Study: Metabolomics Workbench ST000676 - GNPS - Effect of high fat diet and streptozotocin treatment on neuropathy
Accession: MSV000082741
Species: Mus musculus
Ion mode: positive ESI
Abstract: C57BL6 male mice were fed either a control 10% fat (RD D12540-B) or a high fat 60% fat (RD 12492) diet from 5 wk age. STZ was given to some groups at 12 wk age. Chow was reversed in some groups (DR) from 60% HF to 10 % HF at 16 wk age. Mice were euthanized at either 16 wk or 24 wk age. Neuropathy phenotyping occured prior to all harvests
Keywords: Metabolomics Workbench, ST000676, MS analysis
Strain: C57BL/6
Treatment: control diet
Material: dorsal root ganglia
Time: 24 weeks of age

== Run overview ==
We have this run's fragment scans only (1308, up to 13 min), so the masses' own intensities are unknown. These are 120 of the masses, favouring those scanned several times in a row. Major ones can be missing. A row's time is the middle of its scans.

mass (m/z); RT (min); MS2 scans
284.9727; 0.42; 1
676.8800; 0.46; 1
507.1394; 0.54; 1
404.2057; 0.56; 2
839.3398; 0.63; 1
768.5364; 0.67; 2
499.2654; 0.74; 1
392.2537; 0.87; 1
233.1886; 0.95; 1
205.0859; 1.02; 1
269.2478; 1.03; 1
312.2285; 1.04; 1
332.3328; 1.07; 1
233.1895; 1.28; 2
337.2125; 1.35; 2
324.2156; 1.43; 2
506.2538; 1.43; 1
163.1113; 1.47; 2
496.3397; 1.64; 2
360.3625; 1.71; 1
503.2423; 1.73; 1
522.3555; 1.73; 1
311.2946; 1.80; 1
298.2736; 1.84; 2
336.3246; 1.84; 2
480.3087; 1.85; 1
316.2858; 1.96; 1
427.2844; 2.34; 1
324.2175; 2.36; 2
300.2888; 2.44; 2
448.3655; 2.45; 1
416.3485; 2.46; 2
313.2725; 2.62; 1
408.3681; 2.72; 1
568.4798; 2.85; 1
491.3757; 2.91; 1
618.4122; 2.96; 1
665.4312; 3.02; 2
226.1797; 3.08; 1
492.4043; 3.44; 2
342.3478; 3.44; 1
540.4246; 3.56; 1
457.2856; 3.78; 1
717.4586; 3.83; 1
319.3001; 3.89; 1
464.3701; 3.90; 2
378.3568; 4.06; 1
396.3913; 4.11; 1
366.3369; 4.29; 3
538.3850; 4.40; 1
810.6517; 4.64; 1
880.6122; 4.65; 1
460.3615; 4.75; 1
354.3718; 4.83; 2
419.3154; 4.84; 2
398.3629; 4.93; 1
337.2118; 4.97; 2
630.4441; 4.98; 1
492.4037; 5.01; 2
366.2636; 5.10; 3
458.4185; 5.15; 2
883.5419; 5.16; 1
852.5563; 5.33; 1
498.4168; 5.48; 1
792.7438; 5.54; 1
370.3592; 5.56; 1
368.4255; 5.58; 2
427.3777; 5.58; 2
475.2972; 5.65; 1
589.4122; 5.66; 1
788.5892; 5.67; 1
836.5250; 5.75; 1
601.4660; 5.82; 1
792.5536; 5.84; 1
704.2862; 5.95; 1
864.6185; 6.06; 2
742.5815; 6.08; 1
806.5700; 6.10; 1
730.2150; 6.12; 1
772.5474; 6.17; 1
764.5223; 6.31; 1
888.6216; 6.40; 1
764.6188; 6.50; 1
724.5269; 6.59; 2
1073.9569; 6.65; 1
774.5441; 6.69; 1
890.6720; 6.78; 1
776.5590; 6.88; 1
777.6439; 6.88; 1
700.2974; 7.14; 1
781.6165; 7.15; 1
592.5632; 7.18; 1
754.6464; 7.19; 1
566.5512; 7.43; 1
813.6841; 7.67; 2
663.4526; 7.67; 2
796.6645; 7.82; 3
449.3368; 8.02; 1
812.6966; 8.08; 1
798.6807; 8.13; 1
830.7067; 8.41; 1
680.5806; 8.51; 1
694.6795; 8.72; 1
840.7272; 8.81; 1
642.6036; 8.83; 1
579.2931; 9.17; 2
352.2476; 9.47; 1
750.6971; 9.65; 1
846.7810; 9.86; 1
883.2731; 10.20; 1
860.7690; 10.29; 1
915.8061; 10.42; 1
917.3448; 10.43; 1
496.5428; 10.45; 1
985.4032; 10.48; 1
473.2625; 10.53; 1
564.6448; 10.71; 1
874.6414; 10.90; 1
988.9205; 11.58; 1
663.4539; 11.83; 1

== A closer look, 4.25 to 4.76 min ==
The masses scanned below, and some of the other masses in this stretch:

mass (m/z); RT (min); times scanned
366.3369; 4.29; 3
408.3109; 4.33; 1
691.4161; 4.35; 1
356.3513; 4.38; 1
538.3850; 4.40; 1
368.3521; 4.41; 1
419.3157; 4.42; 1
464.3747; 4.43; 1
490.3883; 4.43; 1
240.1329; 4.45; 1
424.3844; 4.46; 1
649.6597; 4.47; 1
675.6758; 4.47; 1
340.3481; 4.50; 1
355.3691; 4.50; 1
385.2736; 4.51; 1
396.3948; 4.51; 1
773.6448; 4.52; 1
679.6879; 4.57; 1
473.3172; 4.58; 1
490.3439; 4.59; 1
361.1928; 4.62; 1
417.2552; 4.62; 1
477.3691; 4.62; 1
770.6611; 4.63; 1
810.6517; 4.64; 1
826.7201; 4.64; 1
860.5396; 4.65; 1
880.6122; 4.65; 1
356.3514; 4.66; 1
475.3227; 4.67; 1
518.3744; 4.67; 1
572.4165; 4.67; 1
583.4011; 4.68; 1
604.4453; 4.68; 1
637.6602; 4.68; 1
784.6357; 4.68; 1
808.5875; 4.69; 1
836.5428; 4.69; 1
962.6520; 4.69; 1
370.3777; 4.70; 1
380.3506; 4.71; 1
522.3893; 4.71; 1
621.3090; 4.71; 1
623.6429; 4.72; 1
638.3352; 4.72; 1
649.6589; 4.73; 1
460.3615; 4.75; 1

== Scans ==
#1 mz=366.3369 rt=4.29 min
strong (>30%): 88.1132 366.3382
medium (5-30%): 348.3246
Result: Tentative composition C23H44NO2+. The call may need more than this one scan.

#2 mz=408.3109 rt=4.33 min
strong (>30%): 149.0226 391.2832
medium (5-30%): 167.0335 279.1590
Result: Likely formula C24H38O4 ([M+NH4]+, ion C24H42NO4+). Estimated probability 0.87.
Peak assignments:
  391.2832: C24H39O4+ (loss of NH3)
  279.1590: C16H23O4+
  167.0335: C8H7O4+
  149.0226: C8H5O3+

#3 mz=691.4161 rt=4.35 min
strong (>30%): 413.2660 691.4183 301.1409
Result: Tentative composition C40H60NaO8+. Estimated probability 0.90.
Peak assignments:
  691.4183: precursor
  413.2660: C24H38NaO4+
  301.1409: C16H22NaO4+

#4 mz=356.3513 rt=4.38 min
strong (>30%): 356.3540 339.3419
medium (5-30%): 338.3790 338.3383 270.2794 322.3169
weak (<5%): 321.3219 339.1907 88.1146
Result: Tentative composition C22H46NO2+.

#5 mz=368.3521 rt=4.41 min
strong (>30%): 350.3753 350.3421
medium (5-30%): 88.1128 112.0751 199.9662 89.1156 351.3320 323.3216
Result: Likely formula C23H45NO2 ([M+H]+, ion C23H46NO2+). Estimated probability 0.87.
Peak assignments:
  350.3421: C23H44NO+ (loss of H2O)
  112.0751: C6H10NO+
  88.1128: C5H14N+
Chance of each structure for C23H45NO2 [M+H]+:
  CCCCCCC(O)CCCCCCCCCCC(=O)N1CCCCC1 (in silico) 0.06
  CCCCCCCCCCCCCCCC(O)CC(=O)N1CCCCC1 (in silico) 0.03
  none of these 0.91

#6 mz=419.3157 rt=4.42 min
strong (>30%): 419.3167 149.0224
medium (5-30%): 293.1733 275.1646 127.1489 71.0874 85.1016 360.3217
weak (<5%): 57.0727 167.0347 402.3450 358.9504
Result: [M+H]+ of C26H42O4; probably Diisononyl phthalate, CC(C)CCCCCCOC(=O)c1ccccc1C(=O)OCCCCCCC(C)C or a near isomer. Estimated probability 0.76.
Peak assignments:
  419.3167: precursor
  293.1733: C17H25O4+
  275.1646: C17H23O3+
  167.0347: C8H7O4+
  149.0224: C8H5O3+
  127.1489: C9H19+
  85.1016: C6H13+

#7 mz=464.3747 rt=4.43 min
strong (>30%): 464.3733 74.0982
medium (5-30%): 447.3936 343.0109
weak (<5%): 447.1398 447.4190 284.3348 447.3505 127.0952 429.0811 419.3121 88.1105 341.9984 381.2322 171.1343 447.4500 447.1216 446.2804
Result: Tentative composition C28H50NO4+. This scan alone may not settle the call.

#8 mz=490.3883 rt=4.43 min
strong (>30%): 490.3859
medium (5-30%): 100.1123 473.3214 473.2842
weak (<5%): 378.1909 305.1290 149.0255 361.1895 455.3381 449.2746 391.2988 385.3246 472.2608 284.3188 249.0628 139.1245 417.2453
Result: The ion is C30H52NO4+. This scan alone may not settle the call.

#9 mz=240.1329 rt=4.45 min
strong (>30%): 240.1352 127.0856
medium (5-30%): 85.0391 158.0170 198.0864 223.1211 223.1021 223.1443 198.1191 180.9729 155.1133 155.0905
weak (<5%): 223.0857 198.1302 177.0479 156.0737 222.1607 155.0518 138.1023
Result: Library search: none. No formula scored well. Mass differences fit C3H6 to 198.0864. Small ions: 138.1023 C7H12N3+, 85.0391 C3H5N2O+.

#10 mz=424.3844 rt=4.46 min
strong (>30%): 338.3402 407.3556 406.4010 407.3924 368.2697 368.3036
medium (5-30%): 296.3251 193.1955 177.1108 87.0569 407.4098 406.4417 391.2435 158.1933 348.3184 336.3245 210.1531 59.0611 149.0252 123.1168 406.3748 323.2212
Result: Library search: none. No formula scored well. Small ions: 123.1168 C9H15+, 59.0611 C2H7N2+.

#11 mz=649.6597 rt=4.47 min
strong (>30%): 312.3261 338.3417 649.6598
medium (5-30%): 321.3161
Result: Tentative composition C42H85N2O2+. Estimated probability 0.62.
Peak assignments:
  649.6598: precursor
  338.3417: C22H44NO+
  321.3161: C22H41O+
  312.3261: C20H42NO+

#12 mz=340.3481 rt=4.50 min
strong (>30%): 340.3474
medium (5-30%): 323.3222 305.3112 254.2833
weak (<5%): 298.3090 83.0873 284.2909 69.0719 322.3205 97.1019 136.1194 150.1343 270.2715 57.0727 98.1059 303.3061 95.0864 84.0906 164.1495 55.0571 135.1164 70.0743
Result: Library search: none. No formula scored well. Mass differences fit NH3 to 323.3222, H2O + NH3 to 305.3112. Small ions: 97.1019 C7H13+.

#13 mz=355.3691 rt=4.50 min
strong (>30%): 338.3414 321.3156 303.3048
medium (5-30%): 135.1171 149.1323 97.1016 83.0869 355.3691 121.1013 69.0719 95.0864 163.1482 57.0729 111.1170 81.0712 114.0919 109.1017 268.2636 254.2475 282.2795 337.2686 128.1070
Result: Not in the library, but it fragments like FA 22:1 amide offset by +17.0265 = +H3N. Ion formula C22H47N2O+. The scaffold is a hypothesis.
Peak assignments:
  355.3691: precursor
  338.3414: C22H44NO+ (loss of NH3)
  268.2636: C17H34NO+ (loss of C5H13N)
  254.2475: C16H32NO+
  163.1482: C12H19+
  149.1323: C11H17+
  135.1171: C10H15+
  128.1070: C7H14NO+
  121.1013: C9H13+
  114.0919: C6H12NO+
  111.1170: C8H15+
  109.1017: C8H13+
  97.1016: C7H13+
  95.0864: C7H11+

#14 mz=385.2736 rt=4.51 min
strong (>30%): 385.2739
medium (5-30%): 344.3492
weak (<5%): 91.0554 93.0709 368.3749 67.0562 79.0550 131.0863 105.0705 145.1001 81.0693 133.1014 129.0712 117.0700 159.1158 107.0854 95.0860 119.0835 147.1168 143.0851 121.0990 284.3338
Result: Tentative composition C25H37O3+. This scan alone may not settle the call.

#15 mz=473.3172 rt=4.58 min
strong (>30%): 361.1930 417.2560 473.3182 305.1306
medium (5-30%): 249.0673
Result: Tentative composition C29H46O3P+. Estimated probability 0.72. Class: Benzene and substituted derivatives.
Peak assignments:
  473.3182: precursor
  417.2560: C25H38O3P+ (loss of C4H8)
  361.1930: C21H30O3P+
  305.1306: C17H22O3P+
  249.0673: C13H14O3P+

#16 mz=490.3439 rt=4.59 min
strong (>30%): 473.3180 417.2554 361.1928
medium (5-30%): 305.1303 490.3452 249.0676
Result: Tentative composition C29H49NO3P+. Estimated probability 0.78.
Peak assignments:
  490.3452: precursor
  473.3180: C29H46O3P+ (loss of NH3)
  417.2554: C25H38O3P+ (loss of C4H11N)
  361.1928: C21H30O3P+
  305.1303: C17H22O3P+
  249.0676: C13H14O3P+

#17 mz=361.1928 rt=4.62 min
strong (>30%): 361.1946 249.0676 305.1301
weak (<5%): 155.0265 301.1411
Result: Likely formula C21H29O3P ([M+H]+, ion C21H30O3P+). Estimated probability 0.96.
Peak assignments:
  361.1946: precursor
  305.1301: C17H22O3P+ (loss of C4H8)
  249.0676: C13H14O3P+

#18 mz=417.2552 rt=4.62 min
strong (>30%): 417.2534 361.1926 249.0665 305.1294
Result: Likely formula C25H37O3P ([M+H]+, ion C25H38O3P+). Estimated probability 0.90.
Peak assignments:
  417.2534: precursor
  361.1926: C21H30O3P+ (loss of C4H8)
  305.1294: C17H22O3P+
  249.0665: C13H14O3P+
Chance of each structure for C25H37O3P [M+H]+:
  CC(C)(C)c1ccc(OP(C)(=O)Oc2ccc(C(C)(C)C)cc2C(C)(C)C)cc1 (in silico) 0.08
  Cc1ccc(OP(O)Oc2ccc(C(C)(C)C)cc2C(C)(C)C)c(C(C)(C)C)c1 0.05
  Cc1cc(C(C)(C)C)ccc1OP(O)Oc1ccc(C(C)(C)C)cc1C(C)(C)C 0.04
  none of these 0.83

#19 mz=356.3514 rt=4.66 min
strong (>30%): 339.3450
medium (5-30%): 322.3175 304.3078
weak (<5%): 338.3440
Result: Tentative composition C22H46NO2+. Some main peaks are unassigned, so the spectrum may be mixed.

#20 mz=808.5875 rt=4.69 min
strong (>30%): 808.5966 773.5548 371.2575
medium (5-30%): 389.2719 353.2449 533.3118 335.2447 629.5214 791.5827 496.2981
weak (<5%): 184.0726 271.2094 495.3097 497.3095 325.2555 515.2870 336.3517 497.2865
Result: Tentative composition C46H82NO10+. Estimated probability 0.80.
Peak assignments:
  808.5966: precursor
  773.5548: C46H77O9+ (loss of H2O + NH3)
  515.2870: C26H43O10+
  497.3095: C27H45O8+
  389.2719: C27H35NO+•
  371.2575: C24H35O3+
  335.2447: C17H35O6+

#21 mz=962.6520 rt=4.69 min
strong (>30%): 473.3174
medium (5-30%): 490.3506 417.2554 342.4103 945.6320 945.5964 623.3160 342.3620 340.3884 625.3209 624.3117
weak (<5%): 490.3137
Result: Tentative composition C58H94NO6P2+. Estimated probability 0.73. Class: Benzene and substituted derivatives. This ion alone may not settle the call.
Peak assignments:
  945.6320: C58H91O6P2+ (loss of NH3)
  625.3209: C36H51O5P2+

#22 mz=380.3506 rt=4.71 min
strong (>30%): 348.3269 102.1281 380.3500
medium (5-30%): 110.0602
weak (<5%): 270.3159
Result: Ion C24H46NO2+; neutral C24H45NO2, RDBE 3; structure open.
Peak assignments:
  380.3500: precursor
  348.3269: C23H42NO+ (loss of CH4O)
  270.3159: C18H40N+
  110.0602: C6H8NO+
  102.1281: C6H16N+

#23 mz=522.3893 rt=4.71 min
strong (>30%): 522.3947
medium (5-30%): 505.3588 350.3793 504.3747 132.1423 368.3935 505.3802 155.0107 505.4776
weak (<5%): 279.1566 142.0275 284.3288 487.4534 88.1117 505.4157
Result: Tentative composition C27H57NO6P+. This scan alone may not settle the call.

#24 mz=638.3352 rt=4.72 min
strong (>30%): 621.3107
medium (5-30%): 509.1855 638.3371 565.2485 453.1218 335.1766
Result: Tentative composition C33H54NO7P2+. Estimated probability 0.59.
Peak assignments:
  638.3371: precursor
  621.3107: C33H51O7P2+ (loss of NH3)
  565.2485: C29H43O7P2+ (loss of C4H11N)
  509.1855: C25H35O7P2+
  453.1218: C21H27O7P2+
Chance of each structure for C33H50O7P2 [M+NH4]+:
  CC(C)(C)c1ccc(OP2OCC3(CO2)COP(=O)(Oc2ccc(C(C)(C)C)cc2C(C)(C)C)OC3)c(C(C)(C)C)c1 0.39
  none of these 0.61

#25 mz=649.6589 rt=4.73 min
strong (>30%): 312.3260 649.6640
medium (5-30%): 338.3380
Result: Tentative composition C42H85N2O2+. Estimated probability 0.62.
Peak assignments:
  649.6640: precursor
  312.3260: C20H42NO+

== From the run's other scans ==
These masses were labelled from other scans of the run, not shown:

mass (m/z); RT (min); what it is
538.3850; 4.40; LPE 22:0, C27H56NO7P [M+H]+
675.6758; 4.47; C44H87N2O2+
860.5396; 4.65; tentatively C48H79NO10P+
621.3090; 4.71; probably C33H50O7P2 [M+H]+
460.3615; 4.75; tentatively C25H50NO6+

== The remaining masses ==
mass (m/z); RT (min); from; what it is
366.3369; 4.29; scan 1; tentatively C23H44NO2+
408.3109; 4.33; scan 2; probably C24H38O4 [M+NH4]+
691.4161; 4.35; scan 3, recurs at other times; tentatively C40H60NaO8+ (perhaps background, or a peak's tail)
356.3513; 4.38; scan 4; tentatively C22H46NO2+
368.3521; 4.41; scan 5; probably C23H45NO2 [M+H]+
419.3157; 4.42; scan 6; likely Diisononyl phthalate or an isomer, C26H42O4 [M+H]+, usually a lab contaminant
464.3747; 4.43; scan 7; tentatively C28H50NO4+
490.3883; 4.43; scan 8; probably C30H52NO4+
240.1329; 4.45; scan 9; unknown
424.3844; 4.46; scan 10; unknown
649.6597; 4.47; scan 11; tentatively C42H85N2O2+
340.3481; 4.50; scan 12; unknown
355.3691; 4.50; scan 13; C22H47N2O+
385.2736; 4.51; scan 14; tentatively C25H37O3+
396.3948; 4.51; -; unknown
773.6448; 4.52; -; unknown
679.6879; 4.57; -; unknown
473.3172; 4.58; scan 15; tentatively C29H46O3P+
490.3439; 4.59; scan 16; tentatively C29H49NO3P+
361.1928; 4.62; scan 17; probably C21H29O3P [M+H]+
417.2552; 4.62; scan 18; probably C25H37O3P [M+H]+
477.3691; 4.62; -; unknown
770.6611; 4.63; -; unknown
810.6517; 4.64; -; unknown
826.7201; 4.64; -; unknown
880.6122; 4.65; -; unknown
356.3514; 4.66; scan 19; tentatively C22H46NO2+ (the spectrum may be mixed)
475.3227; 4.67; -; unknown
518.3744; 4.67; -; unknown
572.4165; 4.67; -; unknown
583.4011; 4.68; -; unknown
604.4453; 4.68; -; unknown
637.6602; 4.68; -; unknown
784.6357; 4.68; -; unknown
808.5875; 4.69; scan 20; tentatively C46H82NO10+
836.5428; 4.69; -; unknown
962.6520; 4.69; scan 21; tentatively C58H94NO6P2+
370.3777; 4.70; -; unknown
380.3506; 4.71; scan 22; C24H46NO2+
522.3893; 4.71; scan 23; tentatively C27H57NO6P+
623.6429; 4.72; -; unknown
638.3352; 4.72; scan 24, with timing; probably [M+NH4]+ of the molecule that gives 621.3090 (C33H50O7P2)
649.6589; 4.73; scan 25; tentatively C42H85N2O2+

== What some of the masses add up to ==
- At 4.71 min, 2 masses probably come from one molecule, C33H50O7P2: 621.3090 [M+H]+ and 638.3352 [M+NH4]+.